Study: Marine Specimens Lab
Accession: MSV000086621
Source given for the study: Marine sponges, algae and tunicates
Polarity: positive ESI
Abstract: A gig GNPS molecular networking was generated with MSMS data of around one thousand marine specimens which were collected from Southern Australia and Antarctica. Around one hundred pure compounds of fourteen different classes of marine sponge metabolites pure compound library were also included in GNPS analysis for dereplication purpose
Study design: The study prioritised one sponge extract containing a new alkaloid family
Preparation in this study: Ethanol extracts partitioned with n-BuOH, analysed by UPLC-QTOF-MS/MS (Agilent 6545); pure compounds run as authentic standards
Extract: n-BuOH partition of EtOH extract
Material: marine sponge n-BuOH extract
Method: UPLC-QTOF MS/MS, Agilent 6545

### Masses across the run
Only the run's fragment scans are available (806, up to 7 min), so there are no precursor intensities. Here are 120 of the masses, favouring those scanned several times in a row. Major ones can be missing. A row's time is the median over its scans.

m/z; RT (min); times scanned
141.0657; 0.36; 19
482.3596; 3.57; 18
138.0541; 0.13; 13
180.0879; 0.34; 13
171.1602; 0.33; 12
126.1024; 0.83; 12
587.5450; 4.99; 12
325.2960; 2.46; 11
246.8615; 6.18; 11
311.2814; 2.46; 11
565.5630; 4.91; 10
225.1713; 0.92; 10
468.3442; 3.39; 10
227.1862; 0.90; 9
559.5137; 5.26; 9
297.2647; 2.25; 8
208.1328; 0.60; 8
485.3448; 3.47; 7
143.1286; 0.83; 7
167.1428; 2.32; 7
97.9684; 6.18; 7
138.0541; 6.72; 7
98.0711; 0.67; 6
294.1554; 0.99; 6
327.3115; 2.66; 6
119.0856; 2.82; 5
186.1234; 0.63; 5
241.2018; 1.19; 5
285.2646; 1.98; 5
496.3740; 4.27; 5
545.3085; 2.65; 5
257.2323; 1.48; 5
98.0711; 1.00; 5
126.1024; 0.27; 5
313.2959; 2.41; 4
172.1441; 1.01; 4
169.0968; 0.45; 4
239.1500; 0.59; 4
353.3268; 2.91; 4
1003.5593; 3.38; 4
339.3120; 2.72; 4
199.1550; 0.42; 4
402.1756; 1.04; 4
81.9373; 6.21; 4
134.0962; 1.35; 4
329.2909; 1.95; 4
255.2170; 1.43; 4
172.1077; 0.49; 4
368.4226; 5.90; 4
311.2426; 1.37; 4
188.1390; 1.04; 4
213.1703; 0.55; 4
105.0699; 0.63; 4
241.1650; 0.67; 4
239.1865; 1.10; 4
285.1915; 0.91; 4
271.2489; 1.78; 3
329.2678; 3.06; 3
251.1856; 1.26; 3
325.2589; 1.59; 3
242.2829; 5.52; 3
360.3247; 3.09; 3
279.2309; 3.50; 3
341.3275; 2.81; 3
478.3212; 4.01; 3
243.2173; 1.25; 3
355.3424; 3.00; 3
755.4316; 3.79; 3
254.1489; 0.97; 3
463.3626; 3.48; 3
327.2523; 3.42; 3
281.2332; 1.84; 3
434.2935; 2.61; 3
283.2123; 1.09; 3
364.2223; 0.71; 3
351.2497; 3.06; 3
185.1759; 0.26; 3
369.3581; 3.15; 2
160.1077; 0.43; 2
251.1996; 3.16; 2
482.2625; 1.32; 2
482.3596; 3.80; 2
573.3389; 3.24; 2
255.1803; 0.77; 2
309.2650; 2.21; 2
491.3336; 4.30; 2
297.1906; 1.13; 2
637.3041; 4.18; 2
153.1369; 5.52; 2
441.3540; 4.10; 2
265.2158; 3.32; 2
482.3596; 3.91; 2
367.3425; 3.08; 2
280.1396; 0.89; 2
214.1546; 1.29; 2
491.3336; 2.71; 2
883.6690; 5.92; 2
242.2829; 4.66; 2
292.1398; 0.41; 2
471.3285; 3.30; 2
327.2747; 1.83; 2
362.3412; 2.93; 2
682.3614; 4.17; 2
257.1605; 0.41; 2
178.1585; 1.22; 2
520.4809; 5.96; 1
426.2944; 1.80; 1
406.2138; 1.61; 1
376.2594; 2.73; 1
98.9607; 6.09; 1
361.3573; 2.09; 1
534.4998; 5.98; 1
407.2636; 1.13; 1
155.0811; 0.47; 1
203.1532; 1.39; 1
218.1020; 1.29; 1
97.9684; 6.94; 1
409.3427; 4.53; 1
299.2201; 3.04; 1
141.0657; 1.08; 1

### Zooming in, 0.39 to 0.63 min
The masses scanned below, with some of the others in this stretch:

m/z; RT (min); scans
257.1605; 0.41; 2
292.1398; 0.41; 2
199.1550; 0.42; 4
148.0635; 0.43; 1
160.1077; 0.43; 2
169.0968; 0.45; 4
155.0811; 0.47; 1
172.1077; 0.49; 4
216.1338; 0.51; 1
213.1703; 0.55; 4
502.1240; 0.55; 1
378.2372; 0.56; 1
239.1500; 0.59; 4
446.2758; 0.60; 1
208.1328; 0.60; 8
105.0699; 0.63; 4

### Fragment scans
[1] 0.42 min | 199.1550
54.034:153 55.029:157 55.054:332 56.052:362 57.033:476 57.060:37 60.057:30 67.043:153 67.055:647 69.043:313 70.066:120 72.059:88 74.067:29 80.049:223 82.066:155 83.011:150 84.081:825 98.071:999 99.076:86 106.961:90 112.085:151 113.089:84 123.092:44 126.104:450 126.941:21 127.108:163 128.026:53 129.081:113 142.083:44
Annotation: By mass alone: 84.081 C5H10N+, 82.066 C5H8N+, 70.066 C4H8N+, 55.029 C2H3N2+, 54.034 C3H4N+. Candidate ion formulas, none certain: C9H19N4O+, score 0.33.

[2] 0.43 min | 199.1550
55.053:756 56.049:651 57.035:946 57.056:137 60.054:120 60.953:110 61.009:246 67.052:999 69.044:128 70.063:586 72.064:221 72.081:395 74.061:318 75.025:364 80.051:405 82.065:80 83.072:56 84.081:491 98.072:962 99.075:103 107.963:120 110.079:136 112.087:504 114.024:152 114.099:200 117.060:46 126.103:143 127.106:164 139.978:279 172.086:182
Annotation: By mass alone: 84.081 C5H10N+, 74.061 C3H8NO+, 72.081 C4H10N+, 69.044 C3H5N2+, 56.049 C3H6N+.

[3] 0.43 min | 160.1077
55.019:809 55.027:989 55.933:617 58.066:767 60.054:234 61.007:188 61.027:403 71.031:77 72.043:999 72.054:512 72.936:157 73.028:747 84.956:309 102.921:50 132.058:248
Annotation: Best ion formula, uncertain: C6H14N3O2+.
Assigned peaks: m/z 73.028 C3H5O2+ (C3H9N3 lost) | m/z 58.066 C3H8N+ | m/z 55.019 C3H3O+

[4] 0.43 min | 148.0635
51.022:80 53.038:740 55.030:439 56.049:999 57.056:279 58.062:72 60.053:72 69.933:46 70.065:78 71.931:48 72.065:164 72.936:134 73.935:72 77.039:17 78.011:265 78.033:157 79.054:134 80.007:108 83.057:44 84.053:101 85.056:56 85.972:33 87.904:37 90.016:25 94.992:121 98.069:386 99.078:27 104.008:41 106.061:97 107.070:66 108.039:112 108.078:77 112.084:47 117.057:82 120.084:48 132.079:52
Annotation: By mass alone: 79.054 C6H7+, 70.065 C4H8N+, 56.049 C3H6N+, 55.030 C2H3N2+.

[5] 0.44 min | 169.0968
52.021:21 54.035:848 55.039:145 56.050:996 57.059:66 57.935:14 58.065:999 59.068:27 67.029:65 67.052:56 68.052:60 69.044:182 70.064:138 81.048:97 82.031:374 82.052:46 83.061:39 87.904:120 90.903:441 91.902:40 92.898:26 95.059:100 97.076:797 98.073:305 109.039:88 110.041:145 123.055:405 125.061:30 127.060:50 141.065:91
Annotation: Ion C8H13N2O2+, likely [M+H]+ of C8H12N2O2; structure open. Class: Azoles.
Possible structures for C8H12N2O2 [M+H]+ (probability): ethyl 1,5-dimethylpyrazole-4-carboxylate, CCOC(=O)c1cnn(C)c1C, p=0.31 | CCOC(=O)c1c(C)n[nH]c1C, p=0.06 | none of these, p=0.63
Assigned peaks: m/z 141.065 C6H9N2O2+ (C2H4 lost) | m/z 123.055 C6H7N2O+ (C2H6O lost) | m/z 109.039 C5H5N2O+ (C3H8O lost) | m/z 97.076 C5H9N2+ (C3H4O2 lost) | m/z 95.059 C5H7N2+ (C3H6O2 lost) | m/z 70.064 C4H8N+ (C4H5NO2 lost) | m/z 69.044 C3H5N2+ | m/z 67.029 C3H3N2+ | m/z 58.065 C3H8N+ | m/z 56.050 C3H6N+ | m/z 54.035 C3H4N+

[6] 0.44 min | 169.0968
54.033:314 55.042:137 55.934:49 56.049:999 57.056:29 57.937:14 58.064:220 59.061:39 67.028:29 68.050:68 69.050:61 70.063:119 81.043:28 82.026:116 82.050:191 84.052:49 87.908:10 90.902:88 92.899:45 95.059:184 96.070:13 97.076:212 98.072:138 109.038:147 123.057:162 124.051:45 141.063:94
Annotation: Ion C8H13N2O2+, likely [M+H]+ of C8H12N2O2; structure open. Class: Azoles.
Possible structures for C8H12N2O2 [M+H]+ (probability): ethyl 1,5-dimethylpyrazole-4-carboxylate, CCOC(=O)c1cnn(C)c1C, p=0.31 | CCOC(=O)c1c(C)n[nH]c1C, p=0.06 | none of these, p=0.63
Assigned peaks: m/z 123.057 C6H7N2O+ (C2H6O lost) | m/z 97.076 C5H9N2+ (C3H4O2 lost) | m/z 95.059 C5H7N2+ (C3H6O2 lost) | m/z 68.050 C4H6N+ | m/z 58.064 C3H8N+ | m/z 56.049 C3H6N+ | m/z 54.033 C3H4N+

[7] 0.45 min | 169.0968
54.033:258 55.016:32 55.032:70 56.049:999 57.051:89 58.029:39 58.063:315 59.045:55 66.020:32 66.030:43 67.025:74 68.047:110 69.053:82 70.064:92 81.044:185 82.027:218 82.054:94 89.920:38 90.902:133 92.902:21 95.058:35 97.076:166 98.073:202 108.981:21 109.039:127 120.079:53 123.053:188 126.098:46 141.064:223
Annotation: Best ion formula, uncertain: C8H13N2O2+. Another ion of the same compound would help confirm this.
Assigned peaks: m/z 109.039 C5H5N2O+ (C3H8O lost) | m/z 97.076 C5H9N2+ (C3H4O2 lost) | m/z 81.044 C4H5N2+ (C4H8O2 lost) | m/z 70.064 C4H8N+ (C4H5NO2 lost) | m/z 56.049 C3H6N+ | m/z 54.033 C3H4N+

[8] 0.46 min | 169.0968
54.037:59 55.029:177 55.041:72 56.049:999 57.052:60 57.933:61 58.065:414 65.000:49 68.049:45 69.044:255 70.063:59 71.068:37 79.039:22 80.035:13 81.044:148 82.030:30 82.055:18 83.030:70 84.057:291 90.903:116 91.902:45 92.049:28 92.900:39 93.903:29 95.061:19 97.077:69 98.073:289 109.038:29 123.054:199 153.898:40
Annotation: Ion C8H13N2O2+, likely [M+H]+ of C8H12N2O2; structure open. Class: Azoles.
Possible structures for C8H12N2O2 [M+H]+ (probability): ethyl 1,5-dimethylpyrazole-4-carboxylate, CCOC(=O)c1cnn(C)c1C, p=0.31 | CCOC(=O)c1c(C)n[nH]c1C, p=0.06 | none of these, p=0.63
Assigned peaks: m/z 123.054 C6H7N2O+ (C2H6O lost) | m/z 81.044 C4H5N2+ (C4H8O2 lost) | m/z 69.044 C3H5N2+ | m/z 68.049 C4H6N+ | m/z 58.065 C3H8N+ | m/z 56.049 C3H6N+ | m/z 55.029 C2H3N2+

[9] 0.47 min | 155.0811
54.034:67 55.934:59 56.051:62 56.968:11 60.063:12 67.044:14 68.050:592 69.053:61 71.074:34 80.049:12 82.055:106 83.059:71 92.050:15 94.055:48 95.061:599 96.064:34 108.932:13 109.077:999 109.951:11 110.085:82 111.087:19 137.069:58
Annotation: Ion C7H11N2O2+, likely [M+H]+ of C7H10N2O2; structure open.
Assigned peaks: m/z 109.077 C6H9N2+ (CH2O2 lost) | m/z 95.061 C5H7N2+ (C2H4O2 lost) | m/z 83.059 C4H7N2+ (C3H4O2 lost) | m/z 68.050 C4H6N+ (C3H5NO2 lost) | m/z 56.051 C3H6N+ (C4H5NO2 lost) | m/z 54.034 C3H4N+

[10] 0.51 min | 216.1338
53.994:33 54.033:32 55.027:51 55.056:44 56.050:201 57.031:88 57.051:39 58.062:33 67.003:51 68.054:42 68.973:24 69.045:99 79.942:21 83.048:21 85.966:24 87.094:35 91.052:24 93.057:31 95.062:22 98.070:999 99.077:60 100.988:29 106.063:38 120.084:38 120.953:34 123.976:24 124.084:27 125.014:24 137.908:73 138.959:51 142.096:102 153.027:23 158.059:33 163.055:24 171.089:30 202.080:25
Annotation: Best ion formula, uncertain: C12H19NNaO+. Another ion of the same compound would help confirm this.

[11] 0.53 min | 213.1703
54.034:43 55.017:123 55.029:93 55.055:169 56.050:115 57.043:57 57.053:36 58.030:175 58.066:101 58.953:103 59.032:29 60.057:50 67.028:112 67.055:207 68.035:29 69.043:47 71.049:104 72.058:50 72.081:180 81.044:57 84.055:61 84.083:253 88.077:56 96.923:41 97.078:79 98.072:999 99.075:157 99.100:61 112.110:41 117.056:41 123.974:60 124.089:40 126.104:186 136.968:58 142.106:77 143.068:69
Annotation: Ion C10H21N4O+, likely [M+H]+ of C10H20N4O; structure open. This scan alone may not settle the call.
Possible structures for C10H20N4O [M+H]+ (probability): CC(C)=CC(=O)NCCCCNC(=N)N (in silico), p=0.09 | CC=C(C)C(=O)NCCCCNC(=N)N (in silico), p=0.06 | none of these, p=0.85
Assigned peaks: m/z 98.072 C4H8N3+ | m/z 84.055 C3H6N3+ | m/z 81.044 C4H5N2+ | m/z 72.081 C4H10N+ | m/z 71.049 C4H7O+ | m/z 67.055 C5H7+ | m/z 67.028 C3H3N2+ | m/z 58.066 C3H8N+ | m/z 58.030 C2H4NO+ | m/z 57.043 C2H5N2+ | m/z 56.050 C3H6N+ | m/z 55.055 C4H7+ | m/z 55.029 C2H3N2+ | m/z 55.017 C3H3O+ | m/z 54.034 C3H4N+

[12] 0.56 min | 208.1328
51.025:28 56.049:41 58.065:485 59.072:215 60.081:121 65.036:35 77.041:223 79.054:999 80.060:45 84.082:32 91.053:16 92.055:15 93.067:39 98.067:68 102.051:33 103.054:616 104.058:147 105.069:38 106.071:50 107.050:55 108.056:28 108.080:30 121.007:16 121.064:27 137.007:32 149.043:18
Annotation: [M+H]+ of C12H17NO2. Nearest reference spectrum Phenylalanine betaine, C[N+](C)(C)C(Cc1ccccc1)C(=O)[O-]; the fit is partial, so an isomer is as likely. Belongs to Organic acids and derivatives > Carboxylic acids and derivatives.
Assigned peaks: m/z 107.050 C7H7O+ | m/z 105.069 C8H9+ | m/z 103.054 C8H7+ | m/z 91.053 C7H7+ | m/z 79.054 C6H7+ | m/z 60.081 C3H10N+ | m/z 58.065 C3H8N+

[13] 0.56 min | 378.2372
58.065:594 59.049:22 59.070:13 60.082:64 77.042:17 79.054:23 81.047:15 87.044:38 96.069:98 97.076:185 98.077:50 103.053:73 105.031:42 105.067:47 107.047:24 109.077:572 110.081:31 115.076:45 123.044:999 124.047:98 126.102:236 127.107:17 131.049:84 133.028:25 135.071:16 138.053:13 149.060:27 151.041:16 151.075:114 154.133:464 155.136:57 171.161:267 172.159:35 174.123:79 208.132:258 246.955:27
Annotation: By mass alone: 109.077 C6H9N2+, 97.076 C5H9N2+, 60.082 C3H10N+, 58.065 C3H8N+. Candidate ion formulas, none certain: C20H32N3O4+, score 0.18.

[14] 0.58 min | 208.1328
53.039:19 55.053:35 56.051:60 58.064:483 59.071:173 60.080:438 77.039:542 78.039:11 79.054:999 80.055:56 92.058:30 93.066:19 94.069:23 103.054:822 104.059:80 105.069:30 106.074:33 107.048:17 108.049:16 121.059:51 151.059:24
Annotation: [M+H]+ of Phenylalanine betaine (C12H17NO2); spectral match. C[N+](C)(C)C(Cc1ccccc1)C(=O)[O-]. Compound class: Organic acids and derivatives / Carboxylic acids and derivatives.
Assigned peaks: m/z 107.048 C7H7O+ | m/z 103.054 C8H7+ | m/z 79.054 C6H7+ from *c1ccccc1 | m/z 77.039 C6H5+ phenyl | m/z 60.080 C3H10N+ protonated trimethylamine | m/z 58.064 C3H8N+

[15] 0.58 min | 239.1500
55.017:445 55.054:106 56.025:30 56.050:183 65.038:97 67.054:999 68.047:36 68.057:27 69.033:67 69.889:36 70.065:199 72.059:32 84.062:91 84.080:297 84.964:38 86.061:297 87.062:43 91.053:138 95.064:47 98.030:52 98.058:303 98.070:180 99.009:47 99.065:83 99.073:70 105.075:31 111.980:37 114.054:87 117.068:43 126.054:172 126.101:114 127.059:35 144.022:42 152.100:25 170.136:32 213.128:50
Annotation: By mass alone: 99.065 C3H7N4+, 86.061 C4H8NO+, 84.080 C5H10N+, 70.065 C4H8N+, 56.050 C3H6N+, 55.054 C4H7+. Candidate ion formulas, none certain: C11H19N4O2+, score 0.29.

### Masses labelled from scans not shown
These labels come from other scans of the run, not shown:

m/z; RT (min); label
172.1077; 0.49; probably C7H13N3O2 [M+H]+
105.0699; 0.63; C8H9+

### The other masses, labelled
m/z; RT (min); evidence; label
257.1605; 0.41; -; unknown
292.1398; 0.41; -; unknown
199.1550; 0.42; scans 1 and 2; unknown
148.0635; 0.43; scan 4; unknown
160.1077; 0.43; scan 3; tentatively C6H14N3O2+
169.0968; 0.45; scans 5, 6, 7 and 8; probably C8H12N2O2 [M+H]+
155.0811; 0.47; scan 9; probably C7H10N2O2 [M+H]+
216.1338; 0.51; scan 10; tentatively C12H19NNaO+
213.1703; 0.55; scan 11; probably C10H20N4O [M+H]+
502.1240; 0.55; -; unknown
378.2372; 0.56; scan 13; unknown
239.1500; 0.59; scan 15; unknown
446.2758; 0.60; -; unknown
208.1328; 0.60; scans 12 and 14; putatively Phenylalanine betaine, C12H17NO2 [M+H]+